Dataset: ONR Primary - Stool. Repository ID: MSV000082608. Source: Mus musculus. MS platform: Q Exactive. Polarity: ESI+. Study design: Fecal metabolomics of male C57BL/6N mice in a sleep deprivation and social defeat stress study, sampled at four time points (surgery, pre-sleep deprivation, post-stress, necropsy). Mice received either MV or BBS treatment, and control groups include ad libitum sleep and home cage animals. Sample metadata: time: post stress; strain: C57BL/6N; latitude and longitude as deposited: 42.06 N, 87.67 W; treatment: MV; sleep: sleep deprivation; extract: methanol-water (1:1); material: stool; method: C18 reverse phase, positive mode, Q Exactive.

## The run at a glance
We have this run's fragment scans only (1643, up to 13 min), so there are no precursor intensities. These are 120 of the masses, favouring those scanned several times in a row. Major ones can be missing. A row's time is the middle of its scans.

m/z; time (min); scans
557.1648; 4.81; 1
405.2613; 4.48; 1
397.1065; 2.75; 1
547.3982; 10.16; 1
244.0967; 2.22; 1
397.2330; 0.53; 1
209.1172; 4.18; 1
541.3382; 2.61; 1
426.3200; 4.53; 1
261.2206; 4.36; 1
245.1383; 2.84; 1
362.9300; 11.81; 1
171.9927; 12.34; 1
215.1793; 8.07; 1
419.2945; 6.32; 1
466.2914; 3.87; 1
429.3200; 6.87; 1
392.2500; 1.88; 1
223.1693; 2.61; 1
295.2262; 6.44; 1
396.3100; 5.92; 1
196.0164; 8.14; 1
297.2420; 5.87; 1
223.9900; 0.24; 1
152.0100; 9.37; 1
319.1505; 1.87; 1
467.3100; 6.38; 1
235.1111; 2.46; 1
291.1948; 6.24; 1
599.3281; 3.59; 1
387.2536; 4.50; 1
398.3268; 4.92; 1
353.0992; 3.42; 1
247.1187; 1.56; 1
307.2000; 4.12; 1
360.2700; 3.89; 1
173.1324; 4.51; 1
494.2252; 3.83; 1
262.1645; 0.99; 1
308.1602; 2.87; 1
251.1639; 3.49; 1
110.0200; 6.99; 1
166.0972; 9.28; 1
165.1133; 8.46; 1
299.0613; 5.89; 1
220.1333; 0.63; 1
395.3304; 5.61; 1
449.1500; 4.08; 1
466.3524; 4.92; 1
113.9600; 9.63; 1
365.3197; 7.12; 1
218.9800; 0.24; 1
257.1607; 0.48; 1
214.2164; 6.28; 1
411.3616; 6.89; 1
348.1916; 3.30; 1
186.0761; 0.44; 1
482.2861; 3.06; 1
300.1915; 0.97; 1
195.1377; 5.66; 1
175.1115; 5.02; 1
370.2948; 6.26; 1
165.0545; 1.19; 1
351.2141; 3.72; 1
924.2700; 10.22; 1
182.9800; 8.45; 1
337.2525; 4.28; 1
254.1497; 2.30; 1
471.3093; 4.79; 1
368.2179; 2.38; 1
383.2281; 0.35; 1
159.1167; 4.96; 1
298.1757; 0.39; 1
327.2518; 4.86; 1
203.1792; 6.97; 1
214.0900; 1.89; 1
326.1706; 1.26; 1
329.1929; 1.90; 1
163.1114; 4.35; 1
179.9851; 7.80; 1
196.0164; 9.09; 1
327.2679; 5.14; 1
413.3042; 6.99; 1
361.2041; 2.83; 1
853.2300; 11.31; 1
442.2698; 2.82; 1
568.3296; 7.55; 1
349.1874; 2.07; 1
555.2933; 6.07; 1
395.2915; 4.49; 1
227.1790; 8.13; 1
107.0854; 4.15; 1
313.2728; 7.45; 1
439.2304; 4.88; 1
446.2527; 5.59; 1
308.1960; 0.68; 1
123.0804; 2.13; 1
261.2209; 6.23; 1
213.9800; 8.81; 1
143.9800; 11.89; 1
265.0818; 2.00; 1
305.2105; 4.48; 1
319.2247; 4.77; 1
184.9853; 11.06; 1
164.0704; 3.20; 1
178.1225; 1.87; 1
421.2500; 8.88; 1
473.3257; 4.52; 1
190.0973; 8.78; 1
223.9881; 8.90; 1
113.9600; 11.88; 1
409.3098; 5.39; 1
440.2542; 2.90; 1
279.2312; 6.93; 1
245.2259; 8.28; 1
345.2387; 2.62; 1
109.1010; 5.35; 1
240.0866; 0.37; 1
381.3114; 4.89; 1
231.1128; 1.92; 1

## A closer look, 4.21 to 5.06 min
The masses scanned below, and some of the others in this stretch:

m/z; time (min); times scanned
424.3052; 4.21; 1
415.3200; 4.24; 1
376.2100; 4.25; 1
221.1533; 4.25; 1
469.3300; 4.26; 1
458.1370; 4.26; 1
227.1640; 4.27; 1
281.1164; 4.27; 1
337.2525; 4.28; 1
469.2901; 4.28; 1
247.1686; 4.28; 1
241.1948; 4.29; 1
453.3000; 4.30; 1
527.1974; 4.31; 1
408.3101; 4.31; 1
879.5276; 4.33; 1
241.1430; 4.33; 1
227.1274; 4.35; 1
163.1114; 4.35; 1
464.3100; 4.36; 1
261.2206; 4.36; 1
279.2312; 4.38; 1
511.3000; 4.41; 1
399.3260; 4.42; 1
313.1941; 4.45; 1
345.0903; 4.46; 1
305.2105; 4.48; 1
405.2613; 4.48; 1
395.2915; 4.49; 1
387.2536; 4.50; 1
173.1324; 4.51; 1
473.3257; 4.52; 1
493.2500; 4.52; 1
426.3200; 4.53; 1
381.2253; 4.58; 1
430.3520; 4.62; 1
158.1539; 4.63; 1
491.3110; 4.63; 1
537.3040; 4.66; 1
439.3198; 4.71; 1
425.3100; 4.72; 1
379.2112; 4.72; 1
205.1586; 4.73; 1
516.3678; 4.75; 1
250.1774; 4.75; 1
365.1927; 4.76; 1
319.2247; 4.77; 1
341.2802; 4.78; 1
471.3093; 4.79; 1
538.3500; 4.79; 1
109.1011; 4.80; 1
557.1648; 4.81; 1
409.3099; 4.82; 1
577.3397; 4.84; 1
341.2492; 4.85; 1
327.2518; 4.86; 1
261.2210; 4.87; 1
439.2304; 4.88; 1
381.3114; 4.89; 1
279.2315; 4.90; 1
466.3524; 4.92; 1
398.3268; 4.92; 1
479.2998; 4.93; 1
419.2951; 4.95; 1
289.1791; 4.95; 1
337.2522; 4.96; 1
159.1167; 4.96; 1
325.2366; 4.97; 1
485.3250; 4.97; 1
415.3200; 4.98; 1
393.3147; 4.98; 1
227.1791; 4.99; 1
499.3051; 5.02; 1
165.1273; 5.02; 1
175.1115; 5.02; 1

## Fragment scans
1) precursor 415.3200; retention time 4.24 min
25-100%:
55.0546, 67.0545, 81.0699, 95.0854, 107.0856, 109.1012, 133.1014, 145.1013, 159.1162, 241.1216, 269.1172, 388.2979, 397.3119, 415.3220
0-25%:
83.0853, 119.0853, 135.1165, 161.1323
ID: Low-mass fragments fit 161.1323 C12H17+, 159.1162 C12H15+, 145.1013 C11H13+, 135.1165 C10H15+, 133.1014 C10H13+, 119.0853 C9H11+, 109.1012 C8H13+, 107.0856 C8H11+, 95.0854 C7H11+, 83.0853 C6H11+, 81.0699 C6H9+, 67.0545 C5H7+, 55.0546 C4H7+.

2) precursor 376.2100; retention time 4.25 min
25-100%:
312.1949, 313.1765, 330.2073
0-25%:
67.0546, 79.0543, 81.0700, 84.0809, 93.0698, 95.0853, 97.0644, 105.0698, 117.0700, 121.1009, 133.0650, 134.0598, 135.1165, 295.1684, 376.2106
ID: Ion formula probably C21H30NO5+. Estimated probability 0.79.
Peak assignments:
  67.0546 = C5H7+
  79.0543 = C6H7+
  81.0700 = C6H9+
  84.0809 = C5H10N+
  93.0698 = C7H9+
  95.0853 = C7H11+
  97.0644 = C6H9O+
  105.0698 = C8H9+
  117.0700 = C9H9+
  121.1009 = C9H13+
  133.0650 = C9H9O+
  134.0598 = C8H8NO+
  135.1165 = C10H15+
  295.1684 = C20H23O2+
  312.1949 = C20H26NO2+ (loss of CH2O2 + H2O)
  330.2073 = C20H28NO3+ (loss of CH2O2)
  376.2106 = C21H30NO5+ (precursor)

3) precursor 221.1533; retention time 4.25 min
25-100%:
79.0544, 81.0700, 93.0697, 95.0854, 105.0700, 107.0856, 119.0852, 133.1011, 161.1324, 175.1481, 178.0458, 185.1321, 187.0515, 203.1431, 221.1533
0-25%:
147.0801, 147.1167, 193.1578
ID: Ion formula C14H21O2+; adduct and structure open. Estimated probability 1.00.
Peak assignments:
  79.0544 = C6H7+
  81.0700 = C6H9+
  93.0697 = C7H9+
  95.0854 = C7H11+
  105.0700 = C8H9+
  107.0856 = C8H11+
  119.0852 = C9H11+
  133.1011 = C10H13+ (loss of C4H8O2)
  147.0801 = C10H11O+ (loss of C4H10O)
  147.1167 = C11H15+ (loss of C3H6O2)
  161.1324 = C12H17+ (loss of C2H4O2)
  175.1481 = C13H19+ (loss of CH2O2)
  185.1321 = C14H17+ (loss of 2 H2O)
  193.1578 = C13H21O+ (loss of CO)
  203.1431 = C14H19O+ (loss of H2O)
  221.1533 = C14H21O2+ (precursor)

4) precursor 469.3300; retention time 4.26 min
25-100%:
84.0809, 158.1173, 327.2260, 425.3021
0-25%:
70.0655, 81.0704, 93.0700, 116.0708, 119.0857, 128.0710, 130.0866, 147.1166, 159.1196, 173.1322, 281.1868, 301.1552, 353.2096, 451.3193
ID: Precursor loses H2O to 451.3193. Low-mass fragments fit 173.1322 C13H17+, 158.1173 C8H16NO2+, 147.1166 C11H15+, 130.0866 C6H12NO2+, 128.0710 C6H10NO2+, 119.0857 C9H11+, 116.0708 C5H10NO2+, 93.0700 C7H9+, 84.0809 C5H10N+, 81.0704 C6H9+, 70.0655 C4H8N+. Possible markers: 84.0809 (lysine or pipecolate immonium). Candidate ion formulas, none certain: C22H49N2O6S+ 0.19.

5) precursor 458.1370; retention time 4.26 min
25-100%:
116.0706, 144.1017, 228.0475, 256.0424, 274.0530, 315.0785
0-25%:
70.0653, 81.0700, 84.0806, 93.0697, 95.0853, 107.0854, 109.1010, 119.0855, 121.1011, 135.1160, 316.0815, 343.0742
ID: Candidate ion formulas, none certain: C22H24N3O6S+ 0.63. If right, neutral C22H23N3O6S, [M+H]+. Assuming C22H24N3O6S+: assigned product ions: 343.0742 C17H15N2O4S+, 315.0785 C16H15N2O3S+, 274.0530 C14H12NO3S+, 256.0424 C14H10NO2S+, 228.0475 C13H10NOS+, 144.1017 C7H14NO2+, 135.1160 C10H15+, 121.1011 C9H13+, 119.0855 C9H11+, 116.0706 C5H10NO2+, 109.1010 C8H13+, 107.0854 C8H11+, 95.0853 C7H11+, 93.0697 C7H9+, 84.0806 C5H10N+, 81.0700 C6H9+, 70.0653 C4H8N+.

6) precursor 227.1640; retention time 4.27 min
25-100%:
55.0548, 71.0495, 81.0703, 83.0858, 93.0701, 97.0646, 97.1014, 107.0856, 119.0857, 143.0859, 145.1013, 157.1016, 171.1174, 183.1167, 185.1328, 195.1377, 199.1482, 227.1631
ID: Ion formula C13H23O3+; adduct and structure open. Estimated probability 1.00.
Peak assignments:
  55.0548 = C4H7+
  71.0495 = C4H7O+
  81.0703 = C6H9+
  83.0858 = C6H11+
  93.0701 = C7H9+
  97.0646 = C6H9O+
  97.1014 = C7H13+
  107.0856 = C8H11+
  119.0857 = C9H11+
  143.0859 = C11H11+
  145.1013 = C11H13+
  157.1016 = C12H13+
  195.1377 = C12H19O2+ (loss of CH4O)
  227.1631 = C13H23O3+ (precursor)

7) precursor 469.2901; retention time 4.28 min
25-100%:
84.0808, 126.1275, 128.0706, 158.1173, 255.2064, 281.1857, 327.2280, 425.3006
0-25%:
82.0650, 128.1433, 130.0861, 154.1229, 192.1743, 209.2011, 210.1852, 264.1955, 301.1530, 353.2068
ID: Precursor loses CO2 to 425.3006. Candidate ion formulas, none certain: C24H41N2O7+ 0.54. Assuming C24H41N2O7+: peaks explained: 425.3006 C23H41N2O5+, 353.2068 C18H29N2O5+, 327.2280 C17H31N2O4+, 281.1857 C15H25N2O3+, 264.1955 C16H26NO2+, 255.2064 C14H27N2O2+, 210.1852 C13H24NO+, 209.2011 C13H25N2+, 192.1743 C13H22N+, 158.1173 C8H16NO2+, 154.1229 C9H16NO+, 130.0861 C6H12NO2+, 128.1433 C8H18N+, 128.0706 C6H10NO2+, 126.1275 C8H16N+, 84.0808 C5H10N+, 82.0650 C5H8N+.

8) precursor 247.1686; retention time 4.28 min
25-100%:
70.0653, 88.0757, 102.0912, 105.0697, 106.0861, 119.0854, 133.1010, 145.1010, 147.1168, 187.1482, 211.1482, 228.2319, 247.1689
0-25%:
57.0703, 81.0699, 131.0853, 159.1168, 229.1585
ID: Precursor loses H2O to 229.1585, 2 H2O to 211.1482, C2H4O2 to 187.1482. Low-mass fragments fit 159.1168 C12H15+, 147.1168 C11H15+, 145.1010 C11H13+, 133.1010 C10H13+, 131.0853 C10H11+, 119.0854 C9H11+, 105.0697 C8H9+, 81.0699 C6H9+, 70.0653 C4H8N+, 57.0703 C4H9+. Possible markers: 70.0653 (proline immonium).

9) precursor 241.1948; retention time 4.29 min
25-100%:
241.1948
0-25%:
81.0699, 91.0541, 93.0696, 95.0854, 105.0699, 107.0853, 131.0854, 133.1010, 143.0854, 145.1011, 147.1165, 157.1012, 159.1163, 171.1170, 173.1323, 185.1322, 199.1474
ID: Precursor loses C3H6 to 199.1474, C4H8 to 185.1322, C5H8 to 173.1323. Low-mass fragments fit 173.1323 C13H17+, 171.1170 C13H15+, 159.1163 C12H15+, 157.1012 C12H13+, 147.1165 C11H15+, 145.1011 C11H13+, 143.0854 C11H11+, 133.1010 C10H13+, 131.0854 C10H11+, 107.0853 C8H11+, 105.0699 C8H9+, 95.0854 C7H11+, 93.0696 C7H9+, 91.0541 C7H7+, 81.0699 C6H9+. Possible markers: 91.0541 (benzyl or tropylium).

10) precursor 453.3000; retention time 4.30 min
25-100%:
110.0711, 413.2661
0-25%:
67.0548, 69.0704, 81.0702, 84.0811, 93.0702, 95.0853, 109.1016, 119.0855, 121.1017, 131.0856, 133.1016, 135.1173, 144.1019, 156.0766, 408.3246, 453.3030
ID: Ion formula probably C29H41O4+. This scan alone may not settle the call.

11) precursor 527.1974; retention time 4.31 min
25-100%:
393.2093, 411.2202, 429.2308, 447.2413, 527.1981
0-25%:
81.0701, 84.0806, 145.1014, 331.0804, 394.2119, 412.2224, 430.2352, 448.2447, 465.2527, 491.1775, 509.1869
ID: Precursor loses H2O to 509.1869, SO3 to 447.2413.

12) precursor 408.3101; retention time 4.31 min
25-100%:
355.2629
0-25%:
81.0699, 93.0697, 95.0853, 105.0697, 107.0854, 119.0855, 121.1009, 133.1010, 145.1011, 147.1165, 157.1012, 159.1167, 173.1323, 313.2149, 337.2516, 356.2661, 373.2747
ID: Tentatively 7alpha-hydroxy-3-oxo-5beta-cholan-24-oate, CC(CCC(=O)O)C1CCC2C3C(O)CC4CC(=O)CCC4(C)C3CCC12C or a related isomer (C24H38O4, [M+NH4]+). Estimated probability 0.67. Class: Steroids and steroid derivatives.
Peak assignments:
  81.0699 = C6H9+
  93.0697 = C7H9+
  95.0853 = C7H11+
  105.0697 = C8H9+
  107.0854 = C8H11+
  119.0855 = C9H11+
  121.1009 = C9H13+
  133.1010 = C10H13+
  145.1011 = C11H13+
  147.1165 = C11H15+
  157.1012 = C12H13+
  159.1167 = C12H15+
  173.1323 = C13H17+
  313.2149 = C21H29O2+
  337.2516 = C24H33O+
  355.2629 = C24H35O2+ (loss of 2 H2O + NH3)
  373.2747 = C24H37O3+ (loss of H2O + NH3)

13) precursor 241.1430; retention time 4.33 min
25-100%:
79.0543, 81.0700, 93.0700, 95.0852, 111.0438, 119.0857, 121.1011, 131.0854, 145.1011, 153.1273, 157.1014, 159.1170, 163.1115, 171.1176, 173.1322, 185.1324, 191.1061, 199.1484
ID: Likely formula C13H20O4 ([M+H]+, ion C13H21O4+). Estimated probability 0.70.
Peak assignments:
  79.0543 = C6H7+
  81.0700 = C6H9+
  93.0700 = C7H9+
  95.0852 = C7H11+
  111.0438 = C6H7O2+
  119.0857 = C9H11+
  121.1011 = C9H13+
  131.0854 = C10H11+
  145.1011 = C11H13+
  153.1273 = C10H17O+ (loss of C3H4O3)
  157.1014 = C12H13+
  159.1170 = C12H15+
  163.1115 = C11H15O+ (loss of C2H6O3)
  191.1061 = C12H15O2+

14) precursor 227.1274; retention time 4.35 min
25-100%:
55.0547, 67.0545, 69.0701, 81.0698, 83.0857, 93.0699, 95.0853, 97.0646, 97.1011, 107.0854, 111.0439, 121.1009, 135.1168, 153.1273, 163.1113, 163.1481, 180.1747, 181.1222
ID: Ion formula C12H19O4+; adduct and structure open. Estimated probability 0.99.
Peak assignments:
  55.0547 = C4H7+
  67.0545 = C5H7+
  69.0701 = C5H9+
  81.0698 = C6H9+
  83.0857 = C6H11+
  93.0699 = C7H9+
  95.0853 = C7H11+
  97.0646 = C6H9O+
  97.1011 = C7H13+
  107.0854 = C8H11+
  111.0439 = C6H7O2+
  121.1009 = C9H13+
  135.1168 = C10H15+ (loss of C2H4O4)
  153.1273 = C10H17O+ (loss of C2H2O3)
  163.1113 = C11H15O+ (loss of CH2O2 + H2O)
  181.1222 = C11H17O2+ (loss of CH2O2)

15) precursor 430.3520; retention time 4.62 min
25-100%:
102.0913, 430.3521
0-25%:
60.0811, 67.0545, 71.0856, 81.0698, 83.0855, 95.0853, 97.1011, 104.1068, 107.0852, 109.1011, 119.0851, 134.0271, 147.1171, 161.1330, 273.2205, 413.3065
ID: Candidate ion formulas, none certain: C24H48NO5+ 0.85. Assuming C24H48NO5+: fragments: 161.1330 C12H17+, 147.1171 C11H15+, 119.0851 C9H11+, 109.1011 C8H13+, 107.0852 C8H11+, 97.1011 C7H13+, 95.0853 C7H11+, 83.0855 C6H11+, 81.0698 C6H9+, 71.0856 C5H11+, 67.0545 C5H7+.

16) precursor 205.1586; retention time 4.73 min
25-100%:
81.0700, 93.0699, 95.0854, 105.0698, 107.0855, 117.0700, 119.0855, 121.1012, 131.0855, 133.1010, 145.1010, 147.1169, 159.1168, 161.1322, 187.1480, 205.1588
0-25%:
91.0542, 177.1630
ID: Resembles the [M+H-H2O]+ spectrum of Androsterone (CC12CCC3C(CCC4CC(O)CCC43C)C1CCC2=O, m/z 273.2213); the precursor differs by -C5H8. (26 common, 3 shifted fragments) That gives C14H21O+. The formula is firmer than the structure.
Peak assignments:
  81.0700 = C6H9+
  91.0542 = C7H7+
  93.0699 = C7H9+
  95.0854 = C7H11+
  105.0698 = C8H9+
  107.0855 = C8H11+ (loss of C6H10O)
  117.0700 = C9H9+ (loss of C5H12O)
  119.0855 = C9H11+ (loss of C5H10O)
  121.1012 = C9H13+ (loss of C5H8O)
  131.0855 = C10H11+ (loss of C4H10O)
  133.1010 = C10H13+ (loss of C4H8O)
  145.1010 = C11H13+ (loss of C3H8O)
  147.1169 = C11H15+ (loss of C3H6O)
  159.1168 = C12H15+ (loss of C2H6O)
  161.1322 = C12H17+ (loss of C2H4O)
  187.1480 = C14H19+ (loss of H2O)
  205.1588 = C14H21O+ (precursor)

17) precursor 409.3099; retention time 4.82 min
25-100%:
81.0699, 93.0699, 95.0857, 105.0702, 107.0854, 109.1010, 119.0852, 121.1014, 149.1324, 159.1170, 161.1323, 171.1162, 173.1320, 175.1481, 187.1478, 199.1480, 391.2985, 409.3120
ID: Level 3: related to the [M+H-H2O]+ ion of enoxolone, CC1(C(=O)O)CCC2(C)CCC3(C)C(=CC(=O)C4C5(C)CCC(O)C(C)(C)C5CCC43C)C2C1, with -C2H4O (-44.0262 Da). 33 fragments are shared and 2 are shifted. Ion formula C28H41O2+. The formula is firmer than the structure.
Peak assignments:
  81.0699 = C6H9+
  93.0699 = C7H9+
  95.0857 = C7H11+
  105.0702 = C8H9+
  107.0854 = C8H11+
  109.1010 = C8H13+
  119.0852 = C9H11+
  121.1014 = C9H13+
  149.1324 = C11H17+
  159.1170 = C12H15+
  161.1323 = C12H17+
  171.1162 = C13H15+
  173.1320 = C13H17+
  175.1481 = C13H19+
  187.1478 = C14H19+
  199.1480 = C15H19+
  391.2985 = C28H39O+ (loss of H2O)
  409.3120 = C28H41O2+ (precursor)

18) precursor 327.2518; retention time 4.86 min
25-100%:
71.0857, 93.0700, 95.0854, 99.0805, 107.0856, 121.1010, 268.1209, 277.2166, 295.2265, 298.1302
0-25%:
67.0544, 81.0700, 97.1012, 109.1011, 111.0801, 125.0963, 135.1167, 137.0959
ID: Likely formula C19H34O4 ([M+H]+, ion C19H35O4+). Estimated probability 0.82.
Peak assignments:
  67.0544 = C5H7+
  71.0857 = C5H11+
  81.0700 = C6H9+
  93.0700 = C7H9+
  95.0854 = C7H11+
  97.1012 = C7H13+
  99.0805 = C6H11O+
  107.0856 = C8H11+
  109.1011 = C8H13+
  111.0801 = C7H11O+
  121.1010 = C9H13+
  125.0963 = C8H13O+
  135.1167 = C10H15+
  137.0959 = C9H13O+
  277.2166 = C18H29O2+
  295.2265 = C18H31O3+ (loss of CH4O)

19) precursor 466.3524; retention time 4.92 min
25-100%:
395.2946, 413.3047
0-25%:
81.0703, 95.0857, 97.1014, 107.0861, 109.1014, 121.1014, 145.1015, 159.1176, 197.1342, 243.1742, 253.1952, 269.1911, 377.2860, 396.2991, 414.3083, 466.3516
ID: Ion formula C27H48NO5+; adduct and structure open. Estimated probability 1.00. Class: Steroids and steroid derivatives.
Peak assignments:
  81.0703 = C6H9+
  95.0857 = C7H11+
  97.1014 = C7H13+
  107.0861 = C8H11+
  109.1014 = C8H13+
  121.1014 = C9H13+
  145.1015 = C11H13+
  159.1176 = C12H15+
  253.1952 = C19H25+
  395.2946 = C27H39O2+
  413.3047 = C27H41O3+ (loss of 2 H2O + NH3)
  466.3516 = C27H48NO5+ (precursor)

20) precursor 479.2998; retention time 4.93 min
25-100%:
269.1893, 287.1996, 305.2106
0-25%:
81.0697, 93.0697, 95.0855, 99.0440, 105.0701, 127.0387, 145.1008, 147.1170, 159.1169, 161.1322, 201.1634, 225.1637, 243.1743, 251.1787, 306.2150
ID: Likely formula C27H42O7 ([M+H]+, ion C27H43O7+). Estimated probability 0.96.
Peak assignments:
  81.0697 = C6H9+
  93.0697 = C7H9+
  95.0855 = C7H11+
  99.0440 = C5H7O2+
  105.0701 = C8H9+
  127.0387 = C6H7O3+
  145.1008 = C11H13+
  147.1170 = C11H15+
  159.1169 = C12H15+
  161.1322 = C12H17+
  201.1634 = C15H21+
  225.1637 = C17H21+
  243.1743 = C17H23O+
  251.1787 = C19H23+
  269.1893 = C19H25O+
  287.1996 = C19H27O2+
  305.2106 = C19H29O3+

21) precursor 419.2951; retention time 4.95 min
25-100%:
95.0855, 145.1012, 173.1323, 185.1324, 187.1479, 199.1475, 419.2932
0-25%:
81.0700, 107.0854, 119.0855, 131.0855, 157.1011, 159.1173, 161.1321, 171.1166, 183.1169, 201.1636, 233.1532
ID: Ion formula C29H39O2+; adduct and structure open. Estimated probability 0.91.
Peak assignments:
  81.0700 = C6H9+
  95.0855 = C7H11+
  107.0854 = C8H11+
  119.0855 = C9H11+
  131.0855 = C10H11+
  145.1012 = C11H13+
  157.1011 = C12H13+
  159.1173 = C12H15+
  161.1321 = C12H17+
  171.1166 = C13H15+
  173.1323 = C13H17+
  183.1169 = C14H15+
  185.1324 = C14H17+
  187.1479 = C14H19+
  199.1475 = C15H19+
  201.1636 = C15H21+
  233.1532 = C15H21O2+
  419.2932 = C29H39O2+ (precursor)

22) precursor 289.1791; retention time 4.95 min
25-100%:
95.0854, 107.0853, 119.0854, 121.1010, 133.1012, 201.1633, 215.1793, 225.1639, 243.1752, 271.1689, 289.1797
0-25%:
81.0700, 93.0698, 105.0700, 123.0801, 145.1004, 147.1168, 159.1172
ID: Ion formula C18H25O3+; adduct and structure open. Estimated probability 0.99.
Structure candidates for C18H24O3 [M+H]+, most likely first:
  CC12CCC3C(CC(=O)C4=CCCCC43C)C1COC2=O 0.09
  Fusaketide A, CC1CCC2C(C=CC3C4C(C)OC(=O)C4C(=O)C32C)C1 0.04
  CC1=CC2OC(=O)C(=O)C2CCC(C)=CCCC=CCC1 0.04
  something else 0.83
Peak assignments:
  81.0700 = C6H9+
  93.0698 = C7H9+
  95.0854 = C7H11+
  105.0700 = C8H9+
  107.0853 = C8H11+
  119.0854 = C9H11+
  121.1010 = C9H13+
  123.0801 = C8H11O+
  133.1012 = C10H13+
  145.1004 = C11H13+
  147.1168 = C11H15+
  159.1172 = C12H15+
  201.1633 = C15H21+ (loss of C3H4O3)
  215.1793 = C16H23+ (loss of C2H2O3)
  225.1639 = C17H21+ (loss of CH2O2 + H2O)
  243.1752 = C17H23O+ (loss of CH2O2)
  271.1689 = C18H23O2+ (loss of H2O)
  289.1797 = C18H25O3+ (precursor)

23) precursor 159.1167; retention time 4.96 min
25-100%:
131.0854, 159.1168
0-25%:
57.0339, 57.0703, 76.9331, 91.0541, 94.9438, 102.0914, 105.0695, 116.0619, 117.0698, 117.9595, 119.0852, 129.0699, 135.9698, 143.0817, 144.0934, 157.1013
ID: Ion formula C12H15+; adduct and structure open. May be an in-source fragment. Estimated probability 1.00.
Peak assignments:
  57.0703 = C4H9+
  91.0541 = C7H7+ (loss of C5H8)
  105.0695 = C8H9+ (loss of C4H6)
  116.0619 = C9H8+•
  117.0698 = C9H9+ (loss of C3H6)
  119.0852 = C9H11+ (loss of C3H4)
  129.0699 = C10H9+ (loss of C2H6)
  131.0854 = C10H11+ (loss of C2H4)
  144.0934 = C11H12+•
  159.1168 = C12H15+ (precursor)

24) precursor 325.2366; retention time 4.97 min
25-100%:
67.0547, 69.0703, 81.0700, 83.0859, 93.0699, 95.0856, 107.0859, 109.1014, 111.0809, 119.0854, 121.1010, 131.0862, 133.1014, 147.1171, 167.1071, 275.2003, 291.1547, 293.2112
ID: Ion formula C19H33O4+; adduct and structure open. Estimated probability 1.00.
Peak assignments:
  67.0547 = C5H7+
  69.0703 = C5H9+
  81.0700 = C6H9+
  83.0859 = C6H11+
  93.0699 = C7H9+
  95.0856 = C7H11+
  107.0859 = C8H11+
  109.1014 = C8H13+
  111.0809 = C7H11O+
  119.0854 = C9H11+
  121.1010 = C9H13+
  131.0862 = C10H11+
  133.1014 = C10H13+
  147.1171 = C11H15+
  167.1071 = C10H15O2+
  275.2003 = C18H27O2+
  293.2112 = C18H29O3+ (loss of CH4O)

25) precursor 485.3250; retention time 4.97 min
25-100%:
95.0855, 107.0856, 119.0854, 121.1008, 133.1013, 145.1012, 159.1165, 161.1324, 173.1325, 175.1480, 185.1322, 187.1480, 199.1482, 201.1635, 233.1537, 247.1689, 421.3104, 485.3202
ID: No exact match. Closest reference: Asiatic Acid, CC1CCC2(C(=O)O)CCC3(C)C(=CCC4C5(C)CC(O)C(O)C(C)(CO)C5CCC43C)C2C1C ([M+H-H2O]+ 471.3469), shifted by +13.9793 (+O -H2). 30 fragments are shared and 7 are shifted. That gives C30H45O5+. Suggests CH2 oxidized to a carbonyl. The link is tentative.
Peak assignments:
  95.0855 = C7H11+
  107.0856 = C8H11+
  119.0854 = C9H11+
  121.1008 = C9H13+
  133.1013 = C10H13+
  145.1012 = C11H13+
  159.1165 = C12H15+
  161.1324 = C12H17+
  173.1325 = C13H17+
  175.1480 = C13H19+
  187.1480 = C14H19+
  199.1482 = C15H19+
  201.1635 = C15H21+
  233.1537 = C15H21O2+
  247.1689 = C16H23O2+
  421.3104 = C29H41O2+ (loss of CH2O2 + H2O)
  485.3202 = C30H45O5+ (precursor)

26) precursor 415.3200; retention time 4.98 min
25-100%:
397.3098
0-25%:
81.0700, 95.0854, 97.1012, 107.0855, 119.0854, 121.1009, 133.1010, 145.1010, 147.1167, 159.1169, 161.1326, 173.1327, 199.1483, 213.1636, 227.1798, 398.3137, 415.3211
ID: Ion formula C27H43O3+; adduct and structure open. Estimated probability 1.00.
Peak assignments:
  81.0700 = C6H9+
  95.0854 = C7H11+
  97.1012 = C7H13+
  107.0855 = C8H11+
  119.0854 = C9H11+
  121.1009 = C9H13+
  133.1010 = C10H13+
  145.1010 = C11H13+
  147.1167 = C11H15+
  159.1169 = C12H15+
  161.1326 = C12H17+
  173.1327 = C13H17+
  199.1483 = C15H19+
  213.1636 = C16H21+
  227.1798 = C17H23+
  397.3098 = C27H41O2+ (loss of H2O)
  415.3211 = C27H43O3+ (precursor)

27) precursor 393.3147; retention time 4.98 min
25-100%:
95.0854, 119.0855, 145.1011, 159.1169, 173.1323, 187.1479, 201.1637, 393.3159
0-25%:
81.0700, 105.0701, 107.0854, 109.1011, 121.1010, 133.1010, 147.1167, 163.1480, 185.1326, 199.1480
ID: Ion formula C28H41O+; adduct and structure open. Estimated probability 0.99.
Peak assignments:
  81.0700 = C6H9+
  95.0854 = C7H11+
  105.0701 = C8H9+
  107.0854 = C8H11+
  109.1011 = C8H13+
  119.0855 = C9H11+
  121.1010 = C9H13+
  133.1010 = C10H13+
  145.1011 = C11H13+
  147.1167 = C11H15+
  159.1169 = C12H15+
  163.1480 = C12H19+
  173.1323 = C13H17+
  185.1326 = C14H17+
  187.1479 = C14H19+
  199.1480 = C15H19+
  201.1637 = C15H21+
  393.3159 = C28H41O+ (precursor)

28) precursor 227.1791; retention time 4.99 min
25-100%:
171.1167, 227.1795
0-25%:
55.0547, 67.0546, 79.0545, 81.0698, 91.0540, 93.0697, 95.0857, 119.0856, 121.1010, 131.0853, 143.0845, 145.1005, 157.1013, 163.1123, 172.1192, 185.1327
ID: Ion formula C17H23+; adduct and structure open. Estimated probability 0.98.
Structure candidates for C17H24O [M+H-H2O]+, most likely first:
  Cc1ccc2c(c1)CCC(C)(O)CCC1(C)CC21 0.09
  1,1,4a,6-tetramethyl-3,4,9,9a-tetrahydro-2H-fluoren-9-ol, Cc1ccc2c(c1)C1(C)CCCC(C)(C)C1C2O 0.06
  CC1(C)CCC(C)(C)c2cc3c(cc21)CCC3O 0.05
  something else 0.80
Peak assignments:
  81.0698 = C6H9+
  91.0540 = C7H7+
  93.0697 = C7H9+
  95.0857 = C7H11+
  121.1010 = C9H13+
  143.0845 = C11H11+ (loss of C6H12)
  157.1013 = C12H13+ (loss of C5H10)
  171.1167 = C13H15+ (loss of C4H8)
  185.1327 = C14H17+ (loss of C3H6)
  227.1795 = C17H23+ (precursor)

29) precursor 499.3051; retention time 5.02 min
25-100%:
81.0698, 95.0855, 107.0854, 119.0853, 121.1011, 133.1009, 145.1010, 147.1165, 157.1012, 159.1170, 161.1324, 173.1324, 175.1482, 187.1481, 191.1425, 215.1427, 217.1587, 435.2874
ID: Ion formula C30H43O6+; adduct and structure open. Estimated probability 1.00.
Peak assignments:
  81.0698 = C6H9+
  95.0855 = C7H11+
  107.0854 = C8H11+
  119.0853 = C9H11+
  121.1011 = C9H13+
  133.1009 = C10H13+
  145.1010 = C11H13+
  147.1165 = C11H15+
  157.1012 = C12H13+
  159.1170 = C12H15+
  161.1324 = C12H17+
  173.1324 = C13H17+
  175.1482 = C13H19+
  187.1481 = C14H19+
  191.1425 = C13H19O+
  215.1427 = C15H19O+
  217.1587 = C15H21O+
  435.2874 = C29H39O3+ (loss of CH2O2 + H2O)

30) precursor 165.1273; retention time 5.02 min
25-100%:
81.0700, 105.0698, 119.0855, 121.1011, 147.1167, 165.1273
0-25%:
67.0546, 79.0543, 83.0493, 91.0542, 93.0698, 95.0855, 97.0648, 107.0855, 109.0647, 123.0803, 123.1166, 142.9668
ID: Ion formula C11H17O+; adduct and structure open. Estimated probability 1.00. Class: Organooxygen compounds. May be an in-source fragment.
Peak assignments:
  67.0546 = C5H7+ (loss of C6H10O)
  79.0543 = C6H7+ (loss of C5H10O)
  81.0700 = C6H9+ (loss of C5H8O)
  83.0493 = C5H7O+ (loss of C6H10)
  91.0542 = C7H7+ (loss of C4H10O)
  93.0698 = C7H9+ (loss of C4H8O)
  95.0855 = C7H11+ (loss of C4H6O)
  97.0648 = C6H9O+ (loss of C5H8)
  105.0698 = C8H9+ (loss of C3H8O)
  107.0855 = C8H11+ (loss of C3H6O)
  109.0647 = C7H9O+ (loss of C4H8)
  119.0855 = C9H11+ (loss of C2H6O)
  121.1011 = C9H13+ (loss of C2H4O)
  123.0803 = C8H11O+ (loss of C3H6)
  123.1166 = C9H15+ (loss of C2H2O)
  147.1167 = C11H15+ (loss of H2O)
  165.1273 = C11H17O+ (precursor)

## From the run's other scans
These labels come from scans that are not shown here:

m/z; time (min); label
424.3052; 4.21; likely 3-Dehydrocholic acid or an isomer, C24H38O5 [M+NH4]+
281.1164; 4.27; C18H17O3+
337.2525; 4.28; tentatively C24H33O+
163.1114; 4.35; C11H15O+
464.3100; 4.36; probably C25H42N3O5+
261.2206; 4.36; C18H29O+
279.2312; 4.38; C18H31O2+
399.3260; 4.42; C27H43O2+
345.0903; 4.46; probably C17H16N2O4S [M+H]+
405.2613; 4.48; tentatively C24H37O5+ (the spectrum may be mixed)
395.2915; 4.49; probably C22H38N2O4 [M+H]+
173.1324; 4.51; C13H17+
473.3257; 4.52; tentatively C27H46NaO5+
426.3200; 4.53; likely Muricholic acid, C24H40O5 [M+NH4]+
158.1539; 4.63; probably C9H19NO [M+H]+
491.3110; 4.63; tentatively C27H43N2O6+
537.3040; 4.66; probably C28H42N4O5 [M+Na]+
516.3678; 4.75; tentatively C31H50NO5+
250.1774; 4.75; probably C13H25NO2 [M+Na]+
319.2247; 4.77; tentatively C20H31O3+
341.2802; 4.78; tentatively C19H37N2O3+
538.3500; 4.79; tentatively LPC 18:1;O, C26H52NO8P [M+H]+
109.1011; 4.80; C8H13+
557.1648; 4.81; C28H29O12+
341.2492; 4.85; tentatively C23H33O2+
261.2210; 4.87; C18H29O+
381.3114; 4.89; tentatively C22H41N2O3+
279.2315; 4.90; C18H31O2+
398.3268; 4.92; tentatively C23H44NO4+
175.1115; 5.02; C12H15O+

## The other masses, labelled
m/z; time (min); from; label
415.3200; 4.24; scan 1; unknown
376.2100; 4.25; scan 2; tentatively C21H30NO5+
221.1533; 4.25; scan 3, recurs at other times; C14H21O2+ (perhaps background, or a peak's tail)
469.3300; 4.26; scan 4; unknown
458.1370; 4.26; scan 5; unknown
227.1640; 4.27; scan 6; C13H23O3+
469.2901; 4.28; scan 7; unknown
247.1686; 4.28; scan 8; unknown
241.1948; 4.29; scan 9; unknown
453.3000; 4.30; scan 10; tentatively C29H41O4+
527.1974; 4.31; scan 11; unknown
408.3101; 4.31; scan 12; tentatively 7alpha-hydroxy-3-oxo-5beta-cholan-24-oate or an isomer, C24H38O4 [M+NH4]+
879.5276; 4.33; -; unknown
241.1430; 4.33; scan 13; probably C13H20O4 [M+H]+
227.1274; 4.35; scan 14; C12H19O4+
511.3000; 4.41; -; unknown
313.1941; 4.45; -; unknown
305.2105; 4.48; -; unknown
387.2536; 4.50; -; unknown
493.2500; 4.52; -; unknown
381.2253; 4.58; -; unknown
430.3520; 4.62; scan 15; unknown
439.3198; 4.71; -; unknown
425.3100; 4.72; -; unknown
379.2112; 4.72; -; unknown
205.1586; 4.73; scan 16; C14H21O+
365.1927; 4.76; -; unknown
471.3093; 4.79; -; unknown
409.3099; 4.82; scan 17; C28H41O2+
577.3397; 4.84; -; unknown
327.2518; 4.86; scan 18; probably C19H34O4 [M+H]+
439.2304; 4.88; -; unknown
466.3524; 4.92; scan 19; C27H48NO5+
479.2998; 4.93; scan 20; probably C27H42O7 [M+H]+
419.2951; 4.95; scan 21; C29H39O2+
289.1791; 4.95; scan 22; C18H25O3+
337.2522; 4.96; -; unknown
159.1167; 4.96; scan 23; C12H15+
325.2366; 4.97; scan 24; C19H33O4+
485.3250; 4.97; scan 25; C30H45O5+
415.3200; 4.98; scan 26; C27H43O3+
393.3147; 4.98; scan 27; C28H41O+
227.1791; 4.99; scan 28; C17H23+
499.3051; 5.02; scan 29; C30H43O6+
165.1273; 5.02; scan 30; C11H17O+